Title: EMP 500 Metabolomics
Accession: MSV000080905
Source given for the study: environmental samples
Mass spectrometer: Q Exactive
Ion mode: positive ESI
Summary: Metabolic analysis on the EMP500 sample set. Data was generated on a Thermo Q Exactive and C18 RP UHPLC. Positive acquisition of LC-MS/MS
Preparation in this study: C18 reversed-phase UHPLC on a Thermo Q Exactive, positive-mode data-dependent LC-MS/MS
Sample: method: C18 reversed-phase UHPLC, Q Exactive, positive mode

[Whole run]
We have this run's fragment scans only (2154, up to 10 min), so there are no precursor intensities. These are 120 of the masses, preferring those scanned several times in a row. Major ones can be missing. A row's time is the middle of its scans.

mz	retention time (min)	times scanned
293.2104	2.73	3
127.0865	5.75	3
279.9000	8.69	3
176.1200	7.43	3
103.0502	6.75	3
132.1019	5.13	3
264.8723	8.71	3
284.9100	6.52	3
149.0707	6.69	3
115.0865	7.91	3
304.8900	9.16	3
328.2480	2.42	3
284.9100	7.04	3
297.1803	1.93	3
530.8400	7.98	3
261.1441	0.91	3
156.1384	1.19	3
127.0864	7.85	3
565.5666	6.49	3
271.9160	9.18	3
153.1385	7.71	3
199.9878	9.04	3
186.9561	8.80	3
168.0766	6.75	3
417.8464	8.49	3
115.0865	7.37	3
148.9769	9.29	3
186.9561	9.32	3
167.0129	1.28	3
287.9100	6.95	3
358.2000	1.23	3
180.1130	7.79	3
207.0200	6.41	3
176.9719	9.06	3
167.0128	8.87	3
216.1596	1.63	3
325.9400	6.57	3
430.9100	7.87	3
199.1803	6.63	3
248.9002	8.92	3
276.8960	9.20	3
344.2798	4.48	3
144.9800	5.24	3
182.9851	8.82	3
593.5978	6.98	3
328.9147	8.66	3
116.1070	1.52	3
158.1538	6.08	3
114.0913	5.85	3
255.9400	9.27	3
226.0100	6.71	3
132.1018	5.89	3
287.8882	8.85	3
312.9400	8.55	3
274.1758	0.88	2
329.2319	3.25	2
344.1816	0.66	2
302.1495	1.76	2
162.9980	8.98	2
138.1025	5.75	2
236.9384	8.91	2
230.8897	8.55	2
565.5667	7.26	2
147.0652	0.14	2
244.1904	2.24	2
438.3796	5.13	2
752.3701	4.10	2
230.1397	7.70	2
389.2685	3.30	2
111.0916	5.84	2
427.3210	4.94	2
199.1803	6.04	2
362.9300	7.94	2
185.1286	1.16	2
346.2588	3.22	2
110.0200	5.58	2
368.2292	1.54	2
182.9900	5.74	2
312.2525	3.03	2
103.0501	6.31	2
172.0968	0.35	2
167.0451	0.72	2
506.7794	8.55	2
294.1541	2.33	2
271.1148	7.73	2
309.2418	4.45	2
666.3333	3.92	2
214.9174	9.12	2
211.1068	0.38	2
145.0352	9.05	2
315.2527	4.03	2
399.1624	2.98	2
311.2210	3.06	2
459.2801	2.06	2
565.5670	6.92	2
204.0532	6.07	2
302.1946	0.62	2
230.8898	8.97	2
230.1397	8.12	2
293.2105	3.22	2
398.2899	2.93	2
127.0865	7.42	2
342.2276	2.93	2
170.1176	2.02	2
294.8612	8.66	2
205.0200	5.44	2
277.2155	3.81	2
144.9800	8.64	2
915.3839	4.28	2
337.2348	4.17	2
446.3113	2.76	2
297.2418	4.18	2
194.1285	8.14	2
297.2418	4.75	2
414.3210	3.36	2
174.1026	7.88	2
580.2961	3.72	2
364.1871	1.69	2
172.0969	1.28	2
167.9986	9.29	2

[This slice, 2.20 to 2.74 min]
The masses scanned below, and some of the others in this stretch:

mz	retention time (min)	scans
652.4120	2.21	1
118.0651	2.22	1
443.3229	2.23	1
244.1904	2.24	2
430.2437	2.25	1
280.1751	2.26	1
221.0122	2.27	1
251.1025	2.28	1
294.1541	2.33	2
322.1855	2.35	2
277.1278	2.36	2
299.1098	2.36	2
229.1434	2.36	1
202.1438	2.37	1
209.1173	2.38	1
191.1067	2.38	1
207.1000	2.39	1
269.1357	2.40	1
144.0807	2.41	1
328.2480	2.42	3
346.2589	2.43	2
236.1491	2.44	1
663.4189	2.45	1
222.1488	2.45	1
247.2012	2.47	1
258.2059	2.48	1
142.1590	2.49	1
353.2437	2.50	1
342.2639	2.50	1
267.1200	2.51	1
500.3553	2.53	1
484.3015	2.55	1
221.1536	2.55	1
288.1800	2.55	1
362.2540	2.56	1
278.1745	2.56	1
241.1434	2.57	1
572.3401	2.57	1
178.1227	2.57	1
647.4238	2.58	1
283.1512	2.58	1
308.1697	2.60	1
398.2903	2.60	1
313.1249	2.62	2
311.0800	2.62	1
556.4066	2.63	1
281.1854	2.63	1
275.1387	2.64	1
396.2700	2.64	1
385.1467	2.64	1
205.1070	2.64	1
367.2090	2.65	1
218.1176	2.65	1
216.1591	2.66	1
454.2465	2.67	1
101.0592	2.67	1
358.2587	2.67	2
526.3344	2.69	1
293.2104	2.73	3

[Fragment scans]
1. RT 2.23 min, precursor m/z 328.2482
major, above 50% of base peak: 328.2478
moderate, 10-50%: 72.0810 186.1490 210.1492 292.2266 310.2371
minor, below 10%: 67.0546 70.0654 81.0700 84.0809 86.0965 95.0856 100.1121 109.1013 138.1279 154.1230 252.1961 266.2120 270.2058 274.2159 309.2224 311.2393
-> Assigned product ions: 310.2371 C18H32NO3+, 292.2266 C18H30NO2+, 210.1492 C12H20NO2+, 186.1490 C10H20NO2+, 138.1279 C9H16N+, 72.0810 C4H10N+. C18H34NO4+; most likely C18H33NO4 as [M+H]+. No structure assigned.

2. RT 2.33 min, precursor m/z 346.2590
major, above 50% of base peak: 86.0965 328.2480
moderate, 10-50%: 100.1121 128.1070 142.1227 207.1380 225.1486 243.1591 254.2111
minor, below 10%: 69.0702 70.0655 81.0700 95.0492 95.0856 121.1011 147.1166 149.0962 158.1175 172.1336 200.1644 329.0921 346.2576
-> Composition C18H36NO5+; not identified further.

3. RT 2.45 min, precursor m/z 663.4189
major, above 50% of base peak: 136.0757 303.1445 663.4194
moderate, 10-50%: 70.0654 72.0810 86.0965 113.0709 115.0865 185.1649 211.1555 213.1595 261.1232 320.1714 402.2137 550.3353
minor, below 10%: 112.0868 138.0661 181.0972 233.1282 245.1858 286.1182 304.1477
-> C32H55N8O7+; most likely C32H54N8O7 as [M+H]+. No structure assigned. Likely class: Carboxylic acids and derivatives.

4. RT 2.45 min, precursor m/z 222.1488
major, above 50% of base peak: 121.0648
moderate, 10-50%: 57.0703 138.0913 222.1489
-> Level 2: C5:0 Tyramine | C13H19NO2 | [M+H]+ | CCCCC(=O)NCCc1ccc(O)cc1

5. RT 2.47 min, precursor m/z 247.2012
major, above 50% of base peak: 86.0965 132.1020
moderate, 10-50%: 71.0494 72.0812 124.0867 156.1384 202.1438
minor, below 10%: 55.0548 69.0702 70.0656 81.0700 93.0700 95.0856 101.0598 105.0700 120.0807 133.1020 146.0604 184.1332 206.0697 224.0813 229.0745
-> C12H27N2O3+; most likely C12H23NO3 as [M+NH4]+. No structure assigned.

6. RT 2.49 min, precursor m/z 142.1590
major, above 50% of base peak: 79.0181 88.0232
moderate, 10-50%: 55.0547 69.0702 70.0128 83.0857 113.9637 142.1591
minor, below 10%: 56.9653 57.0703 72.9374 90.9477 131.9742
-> Composition C9H20N+; not identified further. Some main peaks are unassigned, so the spectrum may be mixed.

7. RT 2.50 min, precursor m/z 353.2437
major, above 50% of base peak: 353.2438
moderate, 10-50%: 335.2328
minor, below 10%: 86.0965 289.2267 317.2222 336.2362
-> Peaks explained: 335.2328 C19H31N2O3+, 317.2222 C19H29N2O2+, 289.2267 C18H29N2O+, 86.0965 C5H12N+. C19H33N2O4+; most likely C19H32N2O4 as [M+H]+. No structure assigned. Likely class: Fatty Acyls.

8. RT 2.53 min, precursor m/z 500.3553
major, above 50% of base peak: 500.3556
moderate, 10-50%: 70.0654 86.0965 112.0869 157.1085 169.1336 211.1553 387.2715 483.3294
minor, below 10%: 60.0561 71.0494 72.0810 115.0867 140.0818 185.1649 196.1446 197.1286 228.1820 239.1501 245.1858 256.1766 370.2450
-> Assigned ions: 387.2715 C17H35N6O4+, 211.1553 C10H19N4O+, 169.1336 C9H17N2O+, 112.0869 C5H10N3+, 86.0965 C5H12N+, 70.0654 C4H8N+. C23H46N7O5+; most likely C23H45N7O5 as [M+H]+. No structure assigned.

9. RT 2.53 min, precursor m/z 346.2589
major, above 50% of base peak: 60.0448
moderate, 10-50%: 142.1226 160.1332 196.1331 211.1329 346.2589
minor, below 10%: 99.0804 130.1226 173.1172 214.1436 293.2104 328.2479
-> Best ion formula, uncertain: C18H36NO5+. This scan alone may not settle the call.

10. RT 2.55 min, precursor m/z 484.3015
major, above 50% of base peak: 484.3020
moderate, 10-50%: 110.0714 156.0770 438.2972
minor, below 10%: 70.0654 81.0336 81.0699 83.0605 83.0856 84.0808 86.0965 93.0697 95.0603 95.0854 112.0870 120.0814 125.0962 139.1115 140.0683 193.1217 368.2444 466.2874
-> Assigned ions: 438.2972 C23H40N3O5+, 156.0770 C6H10N3O2+, 112.0870 C5H10N3+, 110.0714 C5H8N3+, 95.0603 C5H7N2+, 86.0965 C5H12N+. C24H42N3O7+; most likely C24H41N3O7 as [M+H]+. No structure assigned. Likely class: Carboxylic acids and derivatives.
Candidates for C24H41N3O7 [M+H]+, with the chance of each:
- CC(CCCCCCCCCC(=O)NC(Cc1cnc[nH]1)C(=O)O)OC1OC(C)C(O)CC1O (in silico): 0.11
- not listed: 0.89

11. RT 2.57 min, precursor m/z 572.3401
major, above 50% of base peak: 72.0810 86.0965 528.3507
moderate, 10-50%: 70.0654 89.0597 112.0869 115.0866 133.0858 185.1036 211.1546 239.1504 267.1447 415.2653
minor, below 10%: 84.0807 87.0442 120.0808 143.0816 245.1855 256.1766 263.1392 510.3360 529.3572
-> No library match. Formula: undetermined. Neutral losses: CO2 to 528.3507. Low-mass fragments fit 115.0866 C5H11N2O+, 89.0597 C4H9O2+, 86.0965 C5H12N+, 72.0810 C4H10N+, 70.0654 C4H8N+.

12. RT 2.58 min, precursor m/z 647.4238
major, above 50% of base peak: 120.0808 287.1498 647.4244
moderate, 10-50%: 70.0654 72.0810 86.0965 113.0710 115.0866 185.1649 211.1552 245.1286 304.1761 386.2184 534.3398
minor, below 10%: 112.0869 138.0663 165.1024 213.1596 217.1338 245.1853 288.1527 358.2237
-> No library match. Formula: undetermined. Low-mass fragments fit 120.0808 C8H10N+, 115.0866 C5H11N2O+, 86.0965 C5H12N+, 72.0810 C4H10N+, 70.0654 C4H8N+.

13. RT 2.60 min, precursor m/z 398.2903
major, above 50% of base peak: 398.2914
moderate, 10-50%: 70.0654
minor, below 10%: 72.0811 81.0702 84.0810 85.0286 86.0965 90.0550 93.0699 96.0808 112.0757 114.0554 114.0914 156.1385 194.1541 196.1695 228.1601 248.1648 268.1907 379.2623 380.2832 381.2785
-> Best ion formula, uncertain: C22H40NO5+.

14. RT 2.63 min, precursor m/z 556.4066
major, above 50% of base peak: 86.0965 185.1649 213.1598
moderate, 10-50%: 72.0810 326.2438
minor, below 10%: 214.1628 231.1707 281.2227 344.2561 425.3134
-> C28H54N5O6+; most likely C28H53N5O6 as [M+H]+. No structure assigned.

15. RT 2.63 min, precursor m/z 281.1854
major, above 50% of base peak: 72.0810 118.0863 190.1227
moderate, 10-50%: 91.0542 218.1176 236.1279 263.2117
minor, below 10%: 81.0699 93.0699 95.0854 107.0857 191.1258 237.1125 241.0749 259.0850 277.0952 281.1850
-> C15H25N2O3+; most likely C15H24N2O3 as [M+H]+. No structure assigned.

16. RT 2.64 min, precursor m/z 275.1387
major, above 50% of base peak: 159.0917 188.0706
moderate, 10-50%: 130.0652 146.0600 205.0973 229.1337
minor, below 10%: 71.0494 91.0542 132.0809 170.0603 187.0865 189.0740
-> C15H19N2O3+; most likely C15H18N2O3 as [M+H]+. No structure assigned. Likely class: Carboxylic acids and derivatives.
Candidates for C15H18N2O3 [M+H]+, with the chance of each:
- 3-(1H-indol-3-yl)-2-(2-methylpropanamido)propanoic acid, CC(C)C(=O)NC(Cc1c[nH]c2ccccc12)C(=O)O: 0.07
- C4:0 N-Acyl Tryptophan, CCCC(=O)NC(Cc1c[nH]c2ccccc12)C(=O)O (in silico): 0.05
- not listed: 0.88

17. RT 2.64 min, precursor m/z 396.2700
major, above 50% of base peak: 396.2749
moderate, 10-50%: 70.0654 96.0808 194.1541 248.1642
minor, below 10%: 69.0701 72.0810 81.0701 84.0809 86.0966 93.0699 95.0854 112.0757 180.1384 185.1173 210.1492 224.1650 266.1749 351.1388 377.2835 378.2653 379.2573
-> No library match. Formula: undetermined. Low-mass fragments fit 96.0808 C6H10N+, 86.0966 C5H12N+, 81.0701 C6H9+, 72.0810 C4H10N+, 70.0654 C4H8N+.

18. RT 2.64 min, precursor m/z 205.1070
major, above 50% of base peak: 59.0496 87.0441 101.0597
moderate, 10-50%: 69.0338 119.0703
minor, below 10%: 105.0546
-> C9H17O5+; most likely C9H16O5 as [M+H]+. No structure assigned.
Candidates for C9H16O5 [M+H]+, with the chance of each:
- [(2R)-4-methoxy-4-oxobutan-2-yl] (3R)-3-hydroxybutanoate, COC(=O)CC(C)OC(=O)CC(C)O (in silico): 0.11
- not listed: 0.89

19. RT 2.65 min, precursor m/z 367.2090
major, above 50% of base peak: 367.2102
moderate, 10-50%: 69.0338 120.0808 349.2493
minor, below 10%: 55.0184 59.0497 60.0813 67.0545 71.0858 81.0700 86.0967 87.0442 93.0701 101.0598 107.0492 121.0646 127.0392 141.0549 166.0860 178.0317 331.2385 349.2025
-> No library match. Formula: undetermined. Low-mass fragments fit 141.0549 C7H9O3+, 120.0808 C8H10N+, 101.0598 C5H9O2+, 69.0338 C4H5O+, 60.0813 C3H10N+.

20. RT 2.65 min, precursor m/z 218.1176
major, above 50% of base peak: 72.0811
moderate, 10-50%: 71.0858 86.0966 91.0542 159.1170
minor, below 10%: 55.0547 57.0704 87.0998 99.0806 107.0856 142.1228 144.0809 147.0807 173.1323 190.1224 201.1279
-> C13H16NO2+; most likely C13H15NO2 as [M+H]+. No structure assigned.

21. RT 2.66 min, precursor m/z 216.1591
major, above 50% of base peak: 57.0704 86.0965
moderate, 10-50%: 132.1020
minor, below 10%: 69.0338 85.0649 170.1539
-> Fragment formulas: 170.1539 C10H20NO+, 132.1020 C6H14NO2+, 86.0965 C5H12N+, 85.0649 C5H9O+, 69.0338 C4H5O+, 57.0704 C4H9+. C11H22NO3+; most likely C11H21NO3 as [M+H]+. No structure assigned. Likely class: Carboxylic acids and derivatives.
Candidates for C11H21NO3 [M+H]+, with the chance of each:
- 4-methyl-2-(3-methylbutanoylamino)pentanoic acid, CC(C)CC(=O)NC(CC(C)C)C(=O)O (in silico): 0.05
- 4-methyl-2-(2-methylbutanoylamino)pentanoic acid, CCC(C)C(=O)NC(CC(C)C)C(=O)O: 0.05
- not listed: 0.90

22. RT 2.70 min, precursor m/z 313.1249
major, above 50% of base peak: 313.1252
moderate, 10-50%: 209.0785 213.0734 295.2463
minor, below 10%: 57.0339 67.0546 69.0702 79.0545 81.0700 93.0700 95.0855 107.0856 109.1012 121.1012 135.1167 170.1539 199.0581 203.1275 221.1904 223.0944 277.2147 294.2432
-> Best ion formula, uncertain: C13H22NaO7+. This scan alone may not settle the call.

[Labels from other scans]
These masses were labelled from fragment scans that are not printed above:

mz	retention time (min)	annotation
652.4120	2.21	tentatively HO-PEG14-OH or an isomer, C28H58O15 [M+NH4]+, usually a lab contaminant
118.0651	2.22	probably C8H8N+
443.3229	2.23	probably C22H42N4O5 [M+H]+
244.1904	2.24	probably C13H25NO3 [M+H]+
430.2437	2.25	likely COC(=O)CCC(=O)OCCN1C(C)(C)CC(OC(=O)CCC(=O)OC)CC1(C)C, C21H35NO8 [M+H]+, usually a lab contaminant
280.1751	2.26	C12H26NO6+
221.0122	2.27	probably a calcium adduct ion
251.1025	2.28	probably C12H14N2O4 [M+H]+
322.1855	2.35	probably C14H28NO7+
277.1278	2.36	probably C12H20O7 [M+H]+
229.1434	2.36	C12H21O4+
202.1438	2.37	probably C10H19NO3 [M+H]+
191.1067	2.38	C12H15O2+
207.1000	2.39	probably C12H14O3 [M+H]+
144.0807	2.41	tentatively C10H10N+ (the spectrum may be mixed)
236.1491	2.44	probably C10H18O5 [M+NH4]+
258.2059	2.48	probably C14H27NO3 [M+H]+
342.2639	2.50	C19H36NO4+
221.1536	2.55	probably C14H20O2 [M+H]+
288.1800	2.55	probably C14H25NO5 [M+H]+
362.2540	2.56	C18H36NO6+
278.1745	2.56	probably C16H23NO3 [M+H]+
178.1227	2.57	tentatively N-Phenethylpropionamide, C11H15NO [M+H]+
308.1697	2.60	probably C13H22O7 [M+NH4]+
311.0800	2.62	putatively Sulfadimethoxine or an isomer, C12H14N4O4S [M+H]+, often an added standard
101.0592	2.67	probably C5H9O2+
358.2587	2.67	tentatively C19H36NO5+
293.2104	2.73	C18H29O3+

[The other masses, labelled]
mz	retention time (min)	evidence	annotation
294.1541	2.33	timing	probably [M+NH4]+ of the molecule that gives 277.1278 (C12H20O7)
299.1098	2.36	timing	probably [M+Na]+ of the molecule that gives 277.1278 (C12H20O7)
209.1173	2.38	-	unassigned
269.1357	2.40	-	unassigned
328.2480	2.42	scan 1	probably C18H33NO4 [M+H]+
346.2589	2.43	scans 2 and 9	C18H36NO5+
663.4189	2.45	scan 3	probably C32H54N8O7 [M+H]+
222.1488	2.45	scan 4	putatively C5:0 Tyramine, C13H19NO2 [M+H]+
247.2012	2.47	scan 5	probably C12H23NO3 [M+NH4]+
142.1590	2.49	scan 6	probably C9H20N+ (the spectrum may be mixed)
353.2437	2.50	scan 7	probably C19H32N2O4 [M+H]+
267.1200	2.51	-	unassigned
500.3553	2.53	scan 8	probably C23H45N7O5 [M+H]+
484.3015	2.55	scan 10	probably C24H41N3O7 [M+H]+
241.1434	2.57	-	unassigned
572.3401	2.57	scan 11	unassigned
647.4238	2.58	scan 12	unassigned
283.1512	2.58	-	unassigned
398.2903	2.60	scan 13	tentatively C22H40NO5+
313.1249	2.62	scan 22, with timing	probably [M+Na]+ of the molecule that gives 308.1697 (C13H22O7)
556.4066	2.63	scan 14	probably C28H53N5O6 [M+H]+
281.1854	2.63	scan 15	probably C15H24N2O3 [M+H]+
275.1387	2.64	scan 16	probably C15H18N2O3 [M+H]+
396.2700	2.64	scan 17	unassigned
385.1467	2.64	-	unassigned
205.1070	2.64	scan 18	probably C9H16O5 [M+H]+
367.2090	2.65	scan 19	unassigned
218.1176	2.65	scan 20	probably C13H15NO2 [M+H]+
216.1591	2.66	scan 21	probably C11H21NO3 [M+H]+
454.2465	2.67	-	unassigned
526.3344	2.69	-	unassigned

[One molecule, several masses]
- At 2.36 min, 3 masses probably come from one molecule, C12H20O7: 277.1278 [M+H]+, 299.1098 [M+Na]+ and 294.1541 [M+NH4]+.
- At 2.60 min, 2 masses probably come from one molecule, C13H22O7: 308.1697 [M+NH4]+ and 313.1249 [M+Na]+.